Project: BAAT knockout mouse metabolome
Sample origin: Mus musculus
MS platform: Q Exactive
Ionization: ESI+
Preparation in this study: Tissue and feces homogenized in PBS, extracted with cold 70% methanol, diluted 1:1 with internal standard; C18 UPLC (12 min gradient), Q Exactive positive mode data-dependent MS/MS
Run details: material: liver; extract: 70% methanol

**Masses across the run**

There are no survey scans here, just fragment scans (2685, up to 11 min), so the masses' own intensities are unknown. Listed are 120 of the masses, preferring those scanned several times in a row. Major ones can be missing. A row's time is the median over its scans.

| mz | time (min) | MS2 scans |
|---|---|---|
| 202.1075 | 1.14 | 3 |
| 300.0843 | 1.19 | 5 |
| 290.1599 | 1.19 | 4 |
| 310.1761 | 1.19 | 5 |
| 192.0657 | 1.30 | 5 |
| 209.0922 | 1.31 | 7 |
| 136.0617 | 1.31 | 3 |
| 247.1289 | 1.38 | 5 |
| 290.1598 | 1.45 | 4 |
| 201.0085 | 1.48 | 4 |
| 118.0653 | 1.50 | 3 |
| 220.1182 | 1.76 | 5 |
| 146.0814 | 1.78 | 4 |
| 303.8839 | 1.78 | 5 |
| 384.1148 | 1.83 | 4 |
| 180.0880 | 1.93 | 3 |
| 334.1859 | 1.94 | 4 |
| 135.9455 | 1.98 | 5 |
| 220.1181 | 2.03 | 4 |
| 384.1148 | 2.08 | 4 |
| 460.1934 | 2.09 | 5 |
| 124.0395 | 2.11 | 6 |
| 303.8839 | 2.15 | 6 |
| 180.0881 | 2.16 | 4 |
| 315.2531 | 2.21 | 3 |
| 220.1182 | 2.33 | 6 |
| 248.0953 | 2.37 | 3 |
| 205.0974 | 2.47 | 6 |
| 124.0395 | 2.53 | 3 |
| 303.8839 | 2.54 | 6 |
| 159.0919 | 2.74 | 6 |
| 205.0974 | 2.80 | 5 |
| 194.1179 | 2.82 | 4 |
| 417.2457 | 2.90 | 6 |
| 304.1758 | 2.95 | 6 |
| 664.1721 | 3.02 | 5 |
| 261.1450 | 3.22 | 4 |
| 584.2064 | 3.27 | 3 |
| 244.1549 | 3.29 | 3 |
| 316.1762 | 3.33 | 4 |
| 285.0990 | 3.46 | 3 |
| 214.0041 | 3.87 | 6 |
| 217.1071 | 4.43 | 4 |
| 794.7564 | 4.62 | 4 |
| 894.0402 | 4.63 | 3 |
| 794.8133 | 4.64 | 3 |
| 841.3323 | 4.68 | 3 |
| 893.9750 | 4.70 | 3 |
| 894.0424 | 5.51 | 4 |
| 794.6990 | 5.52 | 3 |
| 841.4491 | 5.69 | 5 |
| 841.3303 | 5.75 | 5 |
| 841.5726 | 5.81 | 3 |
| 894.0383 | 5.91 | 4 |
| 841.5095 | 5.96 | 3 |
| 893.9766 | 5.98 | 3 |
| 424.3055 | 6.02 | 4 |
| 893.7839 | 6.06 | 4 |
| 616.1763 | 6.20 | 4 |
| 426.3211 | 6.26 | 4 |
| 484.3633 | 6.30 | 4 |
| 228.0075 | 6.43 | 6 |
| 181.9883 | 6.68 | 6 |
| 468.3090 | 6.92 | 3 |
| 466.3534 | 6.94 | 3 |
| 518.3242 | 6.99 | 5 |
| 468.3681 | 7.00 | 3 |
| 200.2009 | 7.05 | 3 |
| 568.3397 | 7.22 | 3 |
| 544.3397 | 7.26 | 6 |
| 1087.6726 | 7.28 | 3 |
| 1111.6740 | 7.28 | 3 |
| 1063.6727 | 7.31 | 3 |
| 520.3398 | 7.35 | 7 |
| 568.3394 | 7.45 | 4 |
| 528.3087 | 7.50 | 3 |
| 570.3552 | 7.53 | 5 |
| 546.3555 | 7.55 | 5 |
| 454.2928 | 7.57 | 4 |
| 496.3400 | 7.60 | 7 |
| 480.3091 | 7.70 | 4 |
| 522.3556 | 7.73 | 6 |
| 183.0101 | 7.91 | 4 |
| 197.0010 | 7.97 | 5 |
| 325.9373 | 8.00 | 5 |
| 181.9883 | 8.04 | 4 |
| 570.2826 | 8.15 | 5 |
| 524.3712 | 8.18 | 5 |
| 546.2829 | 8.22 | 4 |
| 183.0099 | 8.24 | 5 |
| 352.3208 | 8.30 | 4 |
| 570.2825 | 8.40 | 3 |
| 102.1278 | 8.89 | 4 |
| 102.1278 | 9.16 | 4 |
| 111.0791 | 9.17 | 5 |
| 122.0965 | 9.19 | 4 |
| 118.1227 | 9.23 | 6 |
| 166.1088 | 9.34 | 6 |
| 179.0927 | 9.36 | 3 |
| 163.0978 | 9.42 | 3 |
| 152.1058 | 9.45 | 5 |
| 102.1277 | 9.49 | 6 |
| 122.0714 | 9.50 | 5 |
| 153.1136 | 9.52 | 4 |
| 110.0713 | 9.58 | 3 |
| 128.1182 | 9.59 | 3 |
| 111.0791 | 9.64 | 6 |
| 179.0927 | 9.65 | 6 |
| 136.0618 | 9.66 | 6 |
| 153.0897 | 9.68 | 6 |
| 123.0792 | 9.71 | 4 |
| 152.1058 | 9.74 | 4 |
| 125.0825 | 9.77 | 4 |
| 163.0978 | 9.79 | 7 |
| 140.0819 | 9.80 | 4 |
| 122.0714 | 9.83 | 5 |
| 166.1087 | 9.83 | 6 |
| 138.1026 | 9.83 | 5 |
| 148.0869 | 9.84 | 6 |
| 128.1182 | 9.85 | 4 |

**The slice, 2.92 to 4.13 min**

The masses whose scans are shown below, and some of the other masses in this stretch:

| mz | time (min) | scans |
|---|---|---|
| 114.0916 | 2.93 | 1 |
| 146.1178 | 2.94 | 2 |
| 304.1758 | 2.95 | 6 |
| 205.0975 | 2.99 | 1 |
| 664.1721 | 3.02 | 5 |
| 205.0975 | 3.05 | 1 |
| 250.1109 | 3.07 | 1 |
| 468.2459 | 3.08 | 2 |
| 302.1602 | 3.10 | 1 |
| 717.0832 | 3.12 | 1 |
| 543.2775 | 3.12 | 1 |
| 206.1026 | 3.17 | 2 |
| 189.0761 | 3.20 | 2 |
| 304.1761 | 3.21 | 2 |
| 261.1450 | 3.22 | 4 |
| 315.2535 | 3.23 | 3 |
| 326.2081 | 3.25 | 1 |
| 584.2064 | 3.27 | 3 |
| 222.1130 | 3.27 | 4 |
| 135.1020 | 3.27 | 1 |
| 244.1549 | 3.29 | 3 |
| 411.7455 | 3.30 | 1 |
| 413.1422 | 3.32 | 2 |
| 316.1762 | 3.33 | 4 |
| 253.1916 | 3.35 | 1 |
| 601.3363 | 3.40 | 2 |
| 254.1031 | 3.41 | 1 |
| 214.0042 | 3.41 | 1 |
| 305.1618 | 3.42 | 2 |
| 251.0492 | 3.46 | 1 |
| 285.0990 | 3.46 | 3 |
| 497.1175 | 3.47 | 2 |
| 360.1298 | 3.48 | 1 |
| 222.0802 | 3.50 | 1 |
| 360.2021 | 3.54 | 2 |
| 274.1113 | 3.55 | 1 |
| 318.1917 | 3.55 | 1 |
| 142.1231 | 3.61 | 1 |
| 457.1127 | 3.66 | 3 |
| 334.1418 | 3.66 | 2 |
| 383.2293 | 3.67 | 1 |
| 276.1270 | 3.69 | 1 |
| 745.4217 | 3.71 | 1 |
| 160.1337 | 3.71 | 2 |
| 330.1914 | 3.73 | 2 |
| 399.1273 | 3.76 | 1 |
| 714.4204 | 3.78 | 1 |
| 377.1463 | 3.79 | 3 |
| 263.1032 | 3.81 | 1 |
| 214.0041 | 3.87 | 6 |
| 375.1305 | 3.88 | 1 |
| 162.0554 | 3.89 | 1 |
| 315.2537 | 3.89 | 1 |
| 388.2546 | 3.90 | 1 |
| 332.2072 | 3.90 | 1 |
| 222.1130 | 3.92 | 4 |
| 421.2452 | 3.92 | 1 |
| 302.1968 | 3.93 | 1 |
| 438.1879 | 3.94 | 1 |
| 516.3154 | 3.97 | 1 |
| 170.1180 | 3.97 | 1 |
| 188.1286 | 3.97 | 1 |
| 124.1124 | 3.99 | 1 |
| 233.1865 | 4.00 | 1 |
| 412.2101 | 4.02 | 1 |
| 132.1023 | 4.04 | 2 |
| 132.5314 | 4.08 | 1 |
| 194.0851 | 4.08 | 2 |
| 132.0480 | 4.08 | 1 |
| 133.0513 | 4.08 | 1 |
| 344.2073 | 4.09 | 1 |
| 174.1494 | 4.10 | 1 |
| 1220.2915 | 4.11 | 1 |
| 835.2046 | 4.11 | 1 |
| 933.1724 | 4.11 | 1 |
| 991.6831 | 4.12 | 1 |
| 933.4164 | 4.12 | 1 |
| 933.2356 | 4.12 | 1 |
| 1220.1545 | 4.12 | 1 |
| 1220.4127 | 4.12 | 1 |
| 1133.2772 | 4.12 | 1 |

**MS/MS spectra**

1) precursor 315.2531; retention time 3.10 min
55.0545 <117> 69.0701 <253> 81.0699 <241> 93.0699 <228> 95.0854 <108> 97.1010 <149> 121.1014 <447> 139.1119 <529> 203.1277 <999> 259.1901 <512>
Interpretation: [M+H]+, C18H34O4, CCCCOC(=O)CCCCCCCCC(=O)OCCCC, Dibutyl sebacate [level 2]

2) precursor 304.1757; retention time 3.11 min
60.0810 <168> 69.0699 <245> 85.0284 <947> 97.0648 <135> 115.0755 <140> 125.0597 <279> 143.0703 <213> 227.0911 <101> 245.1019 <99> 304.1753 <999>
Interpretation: [M+H]+ of CAR 7:1;O2, C14H25NO6 (rule-based lipid annotation).

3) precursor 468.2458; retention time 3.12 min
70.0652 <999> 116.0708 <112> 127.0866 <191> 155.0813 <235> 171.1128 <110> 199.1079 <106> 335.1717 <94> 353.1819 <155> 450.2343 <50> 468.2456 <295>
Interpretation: Likely formula C21H33N5O7 ([M+H]+, ion C21H34N5O7+). Estimated probability 0.98.
Ranked candidates for C21H33N5O7 [M+H]+:
  CC(O)C(NC(=O)C1CCCN1C(=O)CNC(=O)C1CCCN1)C(=O)N1CCCC1C(=O)O (in silico) 0.19
  not listed 0.81

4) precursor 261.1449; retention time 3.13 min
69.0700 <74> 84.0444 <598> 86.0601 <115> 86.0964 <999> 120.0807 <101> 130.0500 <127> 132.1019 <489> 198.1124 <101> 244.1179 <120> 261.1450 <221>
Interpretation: [M+H]+, C11H20N2O5, CC(C)CC(NC(=O)CCC(N)C(=O)O)C(=O)O, gamma-Glutamylleucine [level 2] A positional isomer or stereoisomer could give the same spectrum.

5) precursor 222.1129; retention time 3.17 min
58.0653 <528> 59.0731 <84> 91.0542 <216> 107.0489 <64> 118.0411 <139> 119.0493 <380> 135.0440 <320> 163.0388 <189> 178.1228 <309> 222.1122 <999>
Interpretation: The ion is C12H16NO3+. Estimated probability 1.00.

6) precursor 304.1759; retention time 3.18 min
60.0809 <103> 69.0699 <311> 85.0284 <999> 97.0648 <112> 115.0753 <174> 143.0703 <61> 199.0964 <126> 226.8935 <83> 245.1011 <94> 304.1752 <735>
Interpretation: acylcarnitine; CAR 7:1;O2; C14H25NO6; [M+H]+.

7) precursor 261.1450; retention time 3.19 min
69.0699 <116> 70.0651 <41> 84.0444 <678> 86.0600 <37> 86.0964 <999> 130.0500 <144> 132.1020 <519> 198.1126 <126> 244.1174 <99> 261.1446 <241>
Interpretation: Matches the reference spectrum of gamma-Glutamylleucine. Formula C11H20N2O5, ion [M+H]+, structure CC(C)CC(NC(=O)CCC(N)C(=O)O)C(=O)O. Isomers are not excluded.

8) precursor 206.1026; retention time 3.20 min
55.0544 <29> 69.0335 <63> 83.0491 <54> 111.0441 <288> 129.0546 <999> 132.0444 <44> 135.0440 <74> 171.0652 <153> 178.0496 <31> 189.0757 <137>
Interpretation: Likely formula C8H12O5 ([M+NH4]+, ion C8H16NO5+). Estimated probability 0.97.
Ranked candidates for C8H12O5 [M+NH4]+:
  2-[(2S,5R)-5-(carboxymethyl)oxolan-2-yl]acetic acid, O=C(O)CC1CCC(CC(=O)O)O1 0.10
  [(2S,4R)-4-hydroxy-6-oxooxan-2-yl]methyl acetate, CC(=O)OCC1CC(O)CC(=O)O1 0.07
  not listed 0.83

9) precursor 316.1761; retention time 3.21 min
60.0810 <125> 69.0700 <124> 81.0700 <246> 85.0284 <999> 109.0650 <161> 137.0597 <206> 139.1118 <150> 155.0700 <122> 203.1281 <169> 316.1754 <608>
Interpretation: Level 3: CAR 8:2;O2 | C15H25NO6 | [M+H]+.

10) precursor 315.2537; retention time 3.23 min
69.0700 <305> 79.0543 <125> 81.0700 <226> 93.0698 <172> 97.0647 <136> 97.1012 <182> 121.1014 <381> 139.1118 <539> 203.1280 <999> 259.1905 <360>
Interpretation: Dibutyl sebacate, C18H34O4, [M+H]+, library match (level 2). SMILES CCCCOC(=O)CCCCCCCCC(=O)OCCCC

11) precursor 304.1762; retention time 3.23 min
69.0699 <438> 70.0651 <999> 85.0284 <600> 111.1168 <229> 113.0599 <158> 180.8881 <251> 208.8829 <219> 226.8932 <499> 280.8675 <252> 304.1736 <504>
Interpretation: acylcarnitine; CAR 7:1;O2; C14H25NO6; [M+H]+.

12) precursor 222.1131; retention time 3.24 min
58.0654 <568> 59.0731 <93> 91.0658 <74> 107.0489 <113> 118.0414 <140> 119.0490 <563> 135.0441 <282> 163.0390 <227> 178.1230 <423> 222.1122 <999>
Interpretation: The ion is C12H16NO3+. Estimated probability 1.00.

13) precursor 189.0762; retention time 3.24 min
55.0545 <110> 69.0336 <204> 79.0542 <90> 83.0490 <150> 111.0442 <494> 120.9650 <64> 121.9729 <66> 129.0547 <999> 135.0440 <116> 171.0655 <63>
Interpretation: Appears at about the same time as scan 8, and the two masses fit one molecule, C8H12O5, as [M+NH4]+ there and [M+H]+ here. That would make the ion C8H13O5+.

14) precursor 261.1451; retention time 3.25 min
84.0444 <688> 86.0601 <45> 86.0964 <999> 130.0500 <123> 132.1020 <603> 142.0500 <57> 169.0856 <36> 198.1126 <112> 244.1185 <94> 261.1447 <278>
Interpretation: Neutral formula C11H20N2O5 ([M+H]+); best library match gamma-Glutamylleucine, SMILES CC(C)CC(NC(=O)CCC(N)C(=O)O)C(=O)O. No standard was run, so an isomer is possible.

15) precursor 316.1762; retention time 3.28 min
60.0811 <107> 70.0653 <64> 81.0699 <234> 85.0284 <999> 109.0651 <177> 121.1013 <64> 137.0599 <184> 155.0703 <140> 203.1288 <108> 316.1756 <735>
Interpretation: Fragments are those of a acylcarnitine. Mass fits CAR 8:2;O2, C15H25NO6, as [M+H]+.

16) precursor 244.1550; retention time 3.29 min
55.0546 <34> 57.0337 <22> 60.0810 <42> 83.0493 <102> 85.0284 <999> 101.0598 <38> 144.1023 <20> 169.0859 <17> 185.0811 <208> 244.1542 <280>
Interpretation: C12H22NO4, seen as [M]+: CAR 5:1.

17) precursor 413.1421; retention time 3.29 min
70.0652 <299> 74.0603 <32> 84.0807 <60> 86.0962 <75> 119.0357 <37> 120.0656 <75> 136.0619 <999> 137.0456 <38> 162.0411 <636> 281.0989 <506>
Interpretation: Level 3: C15H20N6O8 | [M+H]+ | N6-Threonylcarbamoyladenosine or isomer | CC(O)C(NC(=O)Nc1ncnc2c1ncn2C1OC(CO)C(O)C1O)C(=O)O

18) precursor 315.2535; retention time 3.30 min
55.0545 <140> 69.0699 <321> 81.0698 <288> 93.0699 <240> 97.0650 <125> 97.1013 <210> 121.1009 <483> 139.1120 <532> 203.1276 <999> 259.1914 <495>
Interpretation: C18H34O4, seen as [M+H]+. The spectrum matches Dibutyl sebacate, CCCCOC(=O)CCCCCCCCC(=O)OCCCC (MSI level 2).

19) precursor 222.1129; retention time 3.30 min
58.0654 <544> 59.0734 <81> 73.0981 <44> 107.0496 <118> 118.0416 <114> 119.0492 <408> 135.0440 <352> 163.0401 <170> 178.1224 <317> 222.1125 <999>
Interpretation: The ion is C12H16NO3+. Estimated probability 1.00.

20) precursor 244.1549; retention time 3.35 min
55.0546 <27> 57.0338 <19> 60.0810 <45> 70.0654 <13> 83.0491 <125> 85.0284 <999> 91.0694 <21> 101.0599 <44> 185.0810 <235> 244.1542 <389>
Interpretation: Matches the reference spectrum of CAR 5:1: C12H22NO4, ion [M]+.

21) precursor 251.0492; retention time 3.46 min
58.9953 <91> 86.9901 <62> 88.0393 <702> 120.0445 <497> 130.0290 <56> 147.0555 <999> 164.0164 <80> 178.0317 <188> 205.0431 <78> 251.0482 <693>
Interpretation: Likely formula C11H10N2O3S ([M+H]+, ion C11H11N2O3S+). Estimated probability 0.99.
Ranked candidates for C11H10N2O3S [M+H]+:
  O=C(O)C1CSC2(N1)C(=O)Nc1ccccc12 0.26
  O=C(O)C1CSC2Nc3ccccc3C(=O)N21 (in silico) 0.09
  not listed 0.65

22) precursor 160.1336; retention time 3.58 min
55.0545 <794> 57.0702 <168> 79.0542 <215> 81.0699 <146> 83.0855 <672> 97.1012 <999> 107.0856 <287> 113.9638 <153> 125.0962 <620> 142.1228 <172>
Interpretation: The ion is C8H18NO2+. Estimated probability 1.00.

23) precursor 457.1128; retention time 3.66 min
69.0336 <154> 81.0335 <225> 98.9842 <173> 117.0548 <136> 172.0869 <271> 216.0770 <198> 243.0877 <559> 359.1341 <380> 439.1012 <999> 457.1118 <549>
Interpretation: Tentative: flavin mononucleotide (C17H21N4O9P, [M+H]+), Cc1cc2nc3c(=O)[nH]c(=O)nc-3n(CC(O)C(O)C(O)COP(=O)(O)O)c2cc1C, or a close isomer.

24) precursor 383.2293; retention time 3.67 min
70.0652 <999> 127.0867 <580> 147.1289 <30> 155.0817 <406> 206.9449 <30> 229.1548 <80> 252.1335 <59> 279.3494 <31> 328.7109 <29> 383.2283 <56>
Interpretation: Likely formula C18H30N4O5 ([M+H]+, ion C18H31N4O5+). Estimated probability 1.00.
Ranked candidates for C18H30N4O5 [M+H]+:
  CC(C)CC(NC(=O)C1CCCN1C(=O)C1CCCN1C(=O)CN)C(=O)O (in silico) 0.10
  CCC(C)C(NC(=O)C1CCCN1C(=O)C1CCCN1C(=O)CN)C(=O)O (in silico) 0.06
  not listed 0.84

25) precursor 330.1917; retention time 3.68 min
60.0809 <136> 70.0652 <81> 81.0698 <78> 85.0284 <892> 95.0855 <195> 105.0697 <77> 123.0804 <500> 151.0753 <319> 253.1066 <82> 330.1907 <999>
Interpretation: acylcarnitine; CAR 9:2;O2; C16H27NO6; [M+H]+.

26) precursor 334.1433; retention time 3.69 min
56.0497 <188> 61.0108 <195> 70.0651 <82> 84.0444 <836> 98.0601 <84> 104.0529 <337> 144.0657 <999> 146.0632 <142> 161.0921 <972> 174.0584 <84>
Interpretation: Likely formula C13H23N3O5S ([M+H]+, ion C13H24N3O5S+). Estimated probability 1.00. Likely class: Carboxylic acids and derivatives.
Ranked candidates for C13H23N3O5S [M+H]+:
  COC(=O)C(CCC(N)=O)NC(=O)C(CCSC)NC(C)=O (in silico) 0.22
  not listed 0.78

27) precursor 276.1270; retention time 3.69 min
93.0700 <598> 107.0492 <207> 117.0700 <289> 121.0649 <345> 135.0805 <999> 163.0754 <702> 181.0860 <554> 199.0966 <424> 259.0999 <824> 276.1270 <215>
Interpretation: Likely formula C12H18O4S ([M+NH4]+, ion C12H22NO4S+). Estimated probability 0.93.

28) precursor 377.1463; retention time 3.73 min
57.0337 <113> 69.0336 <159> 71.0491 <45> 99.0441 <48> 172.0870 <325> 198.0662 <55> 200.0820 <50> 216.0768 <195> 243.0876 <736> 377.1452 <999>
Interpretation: Level 2: Riboflavin | C17H20N4O6 | [M+H]+ | Cc1cc2nc3c(=O)[nH]c(=O)nc-3n(CC(O)C(O)C(O)CO)c2cc1C

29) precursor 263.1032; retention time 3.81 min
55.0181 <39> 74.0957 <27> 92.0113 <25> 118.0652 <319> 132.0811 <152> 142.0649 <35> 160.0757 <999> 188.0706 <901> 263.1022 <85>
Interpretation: Likely formula C13H14N2O4 ([M+H]+, ion C13H15N2O4+). Estimated probability 0.94.
Ranked candidates for C13H14N2O4 [M+H]+:
  O=C(O)CNC(=O)CN1C(=O)CCc2ccccc21 0.46
  not listed 0.54

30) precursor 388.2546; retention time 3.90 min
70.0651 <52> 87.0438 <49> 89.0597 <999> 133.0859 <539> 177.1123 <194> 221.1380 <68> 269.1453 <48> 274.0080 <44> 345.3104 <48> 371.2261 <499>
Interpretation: Best structure, with high confidence: Octaethylene glycol, OCCOCCOCCOCCOCCOCCOCCOCCO (C16H34O9, [M+NH4]+). Estimated probability 0.90. Likely class: Organooxygen compounds.
Ranked candidates for C16H34O9 [M+NH4]+:
  Octaethylene glycol, OCCOCCOCCOCCOCCOCCOCCOCCO 0.90
  not listed 0.10

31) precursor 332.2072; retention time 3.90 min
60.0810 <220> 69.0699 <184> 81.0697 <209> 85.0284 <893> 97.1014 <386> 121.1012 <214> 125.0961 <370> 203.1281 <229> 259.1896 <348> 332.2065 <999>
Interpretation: [M+H]+ of CAR 9:1;O2, C16H29NO6 (rule-based lipid annotation).

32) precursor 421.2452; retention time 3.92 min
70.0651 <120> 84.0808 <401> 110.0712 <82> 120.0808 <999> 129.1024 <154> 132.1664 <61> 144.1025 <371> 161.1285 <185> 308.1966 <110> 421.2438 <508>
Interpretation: Likely formula C21H32N4O5 ([M+H]+, ion C21H33N4O5+). Estimated probability 0.99.
Ranked candidates for C21H32N4O5 [M+H]+:
  COC(=O)C(CCCCN)NC(=O)C(Cc1ccccc1)NC(=O)C(C)NC(C)=O (in silico) 0.22
  not listed 0.78

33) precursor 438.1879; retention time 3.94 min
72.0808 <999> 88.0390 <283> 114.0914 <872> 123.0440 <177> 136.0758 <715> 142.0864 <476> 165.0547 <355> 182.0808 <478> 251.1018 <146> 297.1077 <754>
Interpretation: Likely formula C20H27N3O8 ([M+H]+, ion C20H28N3O8+). Estimated probability 0.98. Likely class: Polypeptides.
Ranked candidates for C20H27N3O8 [M+H]+:
  CC(=O)NC(C(=O)NC(CC(=O)O)C(=O)NC(Cc1ccc(O)cc1)C(=O)O)C(C)C (in silico) 0.22
  not listed 0.78

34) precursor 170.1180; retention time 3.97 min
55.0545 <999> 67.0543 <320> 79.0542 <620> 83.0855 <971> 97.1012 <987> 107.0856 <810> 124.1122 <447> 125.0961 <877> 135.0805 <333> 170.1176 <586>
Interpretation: Level 3: related to the [M+H-H2O]+ ion of Azelaic acid, O=C(O)CCCCCCCC(=O)O, with +HN -O (-0.9840 Da). 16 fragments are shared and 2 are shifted. Ion formula C9H16NO2+. The scaffold is a hypothesis.

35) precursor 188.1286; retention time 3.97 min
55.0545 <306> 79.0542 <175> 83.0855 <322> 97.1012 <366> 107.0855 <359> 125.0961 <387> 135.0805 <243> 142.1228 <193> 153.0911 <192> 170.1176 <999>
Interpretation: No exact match. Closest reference: Azelaic acid, O=C(O)CCCCCCCC(=O)O ([M+H]+ 189.1121), shifted by -0.9840 (+HN -O). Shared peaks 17, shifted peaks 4. Formula C9H17NO3, [M+H]+. The formula is firmer than the structure.

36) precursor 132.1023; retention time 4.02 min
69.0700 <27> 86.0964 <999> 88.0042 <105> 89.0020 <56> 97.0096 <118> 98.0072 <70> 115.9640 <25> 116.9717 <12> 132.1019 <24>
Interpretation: Likely formula C6H13NO2 ([M+H]+, ion C6H14NO2+). Estimated probability 1.00.
Ranked candidates for C6H13NO2 [M+H]+:
  Leucine, CC(C)CC(N)C(=O)O 0.13
  Isoleucine, CCC(C)C(N)C(=O)O 0.06
  Norleucine, CCCCC(N)C(=O)O 0.04
  not listed 0.77

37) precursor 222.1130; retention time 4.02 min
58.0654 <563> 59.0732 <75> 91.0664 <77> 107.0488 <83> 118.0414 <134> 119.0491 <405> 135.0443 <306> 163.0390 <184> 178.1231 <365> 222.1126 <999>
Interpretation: The ion is C12H16NO3+. Estimated probability 1.00.

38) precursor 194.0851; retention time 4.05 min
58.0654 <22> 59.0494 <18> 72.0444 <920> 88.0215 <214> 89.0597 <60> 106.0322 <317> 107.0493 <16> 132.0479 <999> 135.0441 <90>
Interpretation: Likely formula C7H15NO3S ([M+H]+, ion C7H16NO3S+). Estimated probability 0.94.
Ranked candidates for C7H15NO3S [M+H]+:
  CN(C)C(=S)OCCOCCO (in silico) 0.10
  CC(OCCO)SC(=O)N(C)C (in silico) 0.03
  not listed 0.87

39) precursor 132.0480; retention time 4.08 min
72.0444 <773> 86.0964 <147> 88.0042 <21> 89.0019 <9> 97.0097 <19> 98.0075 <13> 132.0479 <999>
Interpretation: The ion is C5H10NOS+. Possibly formed in the source. Estimated probability 0.92.

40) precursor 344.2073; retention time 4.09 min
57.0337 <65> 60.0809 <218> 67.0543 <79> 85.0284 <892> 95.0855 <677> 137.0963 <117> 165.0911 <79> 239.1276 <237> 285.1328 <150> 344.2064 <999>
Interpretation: CAR 10:2;O2, C17H29NO6, [M+H]+; acylcarnitine by its class-specific fragments.

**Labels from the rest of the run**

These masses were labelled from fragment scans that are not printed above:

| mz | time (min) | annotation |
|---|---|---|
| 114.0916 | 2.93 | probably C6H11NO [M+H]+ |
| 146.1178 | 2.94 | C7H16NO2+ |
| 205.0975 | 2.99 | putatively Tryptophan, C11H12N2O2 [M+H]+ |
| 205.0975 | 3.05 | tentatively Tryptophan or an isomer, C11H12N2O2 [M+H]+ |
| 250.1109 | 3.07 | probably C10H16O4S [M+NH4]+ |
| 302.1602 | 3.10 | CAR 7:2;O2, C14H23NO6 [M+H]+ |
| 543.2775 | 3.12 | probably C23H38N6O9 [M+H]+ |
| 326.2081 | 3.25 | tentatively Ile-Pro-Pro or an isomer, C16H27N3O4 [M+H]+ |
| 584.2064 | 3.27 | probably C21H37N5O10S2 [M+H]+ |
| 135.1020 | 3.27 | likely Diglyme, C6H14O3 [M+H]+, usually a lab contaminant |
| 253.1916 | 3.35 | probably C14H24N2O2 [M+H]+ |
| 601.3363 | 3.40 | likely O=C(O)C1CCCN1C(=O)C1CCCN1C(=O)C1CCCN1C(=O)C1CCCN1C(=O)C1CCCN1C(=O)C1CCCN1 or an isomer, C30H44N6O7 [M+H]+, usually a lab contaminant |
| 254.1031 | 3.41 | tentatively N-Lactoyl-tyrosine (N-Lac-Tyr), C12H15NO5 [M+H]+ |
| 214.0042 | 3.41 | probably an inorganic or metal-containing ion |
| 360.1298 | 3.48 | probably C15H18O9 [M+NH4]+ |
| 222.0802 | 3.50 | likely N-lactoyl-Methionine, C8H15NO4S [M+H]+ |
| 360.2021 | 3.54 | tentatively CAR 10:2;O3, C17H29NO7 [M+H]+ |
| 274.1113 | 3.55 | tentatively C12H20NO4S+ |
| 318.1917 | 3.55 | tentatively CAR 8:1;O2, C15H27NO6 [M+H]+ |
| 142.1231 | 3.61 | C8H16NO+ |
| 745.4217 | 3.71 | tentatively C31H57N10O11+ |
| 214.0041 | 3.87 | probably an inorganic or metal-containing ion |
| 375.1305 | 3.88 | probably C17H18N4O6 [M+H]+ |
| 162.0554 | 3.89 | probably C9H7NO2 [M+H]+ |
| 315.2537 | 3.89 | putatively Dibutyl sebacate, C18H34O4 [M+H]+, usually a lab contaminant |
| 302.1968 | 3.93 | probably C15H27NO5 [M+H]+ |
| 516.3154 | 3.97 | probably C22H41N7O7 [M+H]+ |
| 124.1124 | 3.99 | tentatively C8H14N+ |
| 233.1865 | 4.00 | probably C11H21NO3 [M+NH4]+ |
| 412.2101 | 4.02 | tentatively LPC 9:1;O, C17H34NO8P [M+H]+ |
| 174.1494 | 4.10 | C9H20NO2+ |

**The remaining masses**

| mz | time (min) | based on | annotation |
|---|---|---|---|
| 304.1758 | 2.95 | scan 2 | CAR 7:1;O2, C14H25NO6 [M+H]+ |
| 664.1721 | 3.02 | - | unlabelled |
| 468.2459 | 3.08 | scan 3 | probably C21H33N5O7 [M+H]+ |
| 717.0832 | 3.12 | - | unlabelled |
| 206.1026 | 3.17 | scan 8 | probably C8H12O5 [M+NH4]+ |
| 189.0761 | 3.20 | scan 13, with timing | probably [M+H]+ of the molecule that gives 206.1026 (C8H12O5) |
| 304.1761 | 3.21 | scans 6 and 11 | CAR 7:1;O2, C14H25NO6 [M+H]+ |
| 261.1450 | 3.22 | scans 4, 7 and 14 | putatively gamma-Glutamylleucine or an isomer, C11H20N2O5 [M+H]+ |
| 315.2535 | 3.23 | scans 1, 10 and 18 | putatively Dibutyl sebacate, C18H34O4 [M+H]+, usually a lab contaminant |
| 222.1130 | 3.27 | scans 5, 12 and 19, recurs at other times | C12H16NO3+ (perhaps background, or a peak's tail) |
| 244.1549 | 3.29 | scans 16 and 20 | putatively CAR 5:1, C12H22NO4 [M]+ |
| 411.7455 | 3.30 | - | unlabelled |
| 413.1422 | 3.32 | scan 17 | tentatively N6-Threonylcarbamoyladenosine or an isomer, C15H20N6O8 [M+H]+ |
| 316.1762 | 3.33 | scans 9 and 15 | CAR 8:2;O2, C15H25NO6 [M+H]+ |
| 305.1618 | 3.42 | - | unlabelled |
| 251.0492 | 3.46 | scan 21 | probably C11H10N2O3S [M+H]+ |
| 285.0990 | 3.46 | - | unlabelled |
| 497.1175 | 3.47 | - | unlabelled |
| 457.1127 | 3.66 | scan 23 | tentatively flavin mononucleotide or an isomer, C17H21N4O9P [M+H]+ |
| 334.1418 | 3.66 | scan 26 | probably C13H23N3O5S [M+H]+ |
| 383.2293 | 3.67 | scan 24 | probably C18H30N4O5 [M+H]+ |
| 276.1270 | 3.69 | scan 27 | probably C12H18O4S [M+NH4]+ |
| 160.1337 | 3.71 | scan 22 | C8H18NO2+ |
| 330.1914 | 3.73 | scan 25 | CAR 9:2;O2, C16H27NO6 [M+H]+ |
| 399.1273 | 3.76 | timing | probably [M+Na]+ of the molecule that gives 377.1463 (putatively Riboflavin) |
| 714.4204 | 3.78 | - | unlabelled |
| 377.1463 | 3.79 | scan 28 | putatively Riboflavin, C17H20N4O6 [M+H]+ |
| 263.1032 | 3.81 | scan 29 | probably C13H14N2O4 [M+H]+ |
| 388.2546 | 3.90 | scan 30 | Octaethylene glycol, C16H34O9 [M+NH4]+, usually a lab contaminant |
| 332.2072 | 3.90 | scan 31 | CAR 9:1;O2, C16H29NO6 [M+H]+ |
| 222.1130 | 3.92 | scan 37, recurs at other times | C12H16NO3+ (perhaps background, or a peak's tail) |
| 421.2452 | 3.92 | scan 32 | probably C21H32N4O5 [M+H]+ |
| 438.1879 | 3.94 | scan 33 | probably C20H27N3O8 [M+H]+ |
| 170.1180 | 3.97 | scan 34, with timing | probably [M+H-H2O]+ of the molecule that gives 188.1286 (C9H17NO3) |
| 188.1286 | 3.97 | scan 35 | probably C9H17NO3 [M+H]+ |
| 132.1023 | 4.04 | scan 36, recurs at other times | probably C6H13NO2 [M+H]+ (perhaps background, or a peak's tail) |
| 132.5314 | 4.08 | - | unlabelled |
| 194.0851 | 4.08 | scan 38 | probably C7H15NO3S [M+H]+ |
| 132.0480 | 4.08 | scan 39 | probably C5H10NOS+ |
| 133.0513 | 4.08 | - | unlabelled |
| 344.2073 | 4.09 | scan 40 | CAR 10:2;O2, C17H29NO6 [M+H]+ |
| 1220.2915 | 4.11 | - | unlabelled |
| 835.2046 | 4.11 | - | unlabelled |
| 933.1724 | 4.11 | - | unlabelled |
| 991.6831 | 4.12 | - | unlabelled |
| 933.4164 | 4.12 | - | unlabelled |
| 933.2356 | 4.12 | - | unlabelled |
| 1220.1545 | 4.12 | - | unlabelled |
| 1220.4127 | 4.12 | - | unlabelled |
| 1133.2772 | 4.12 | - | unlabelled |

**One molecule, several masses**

- At 3.17 min, 2 masses probably come from one molecule, C8H12O5: 206.1026 [M+NH4]+ and 189.0761 [M+H]+.
- At 3.79 min, 2 masses probably come from one molecule, putatively Riboflavin (C17H20N4O6): 377.1463 [M+H]+ and 399.1273 [M+Na]+.
- At 3.97 min, 2 masses probably come from one molecule, C9H17NO3: 188.1286 [M+H]+ and 170.1180 [M+H-H2O]+.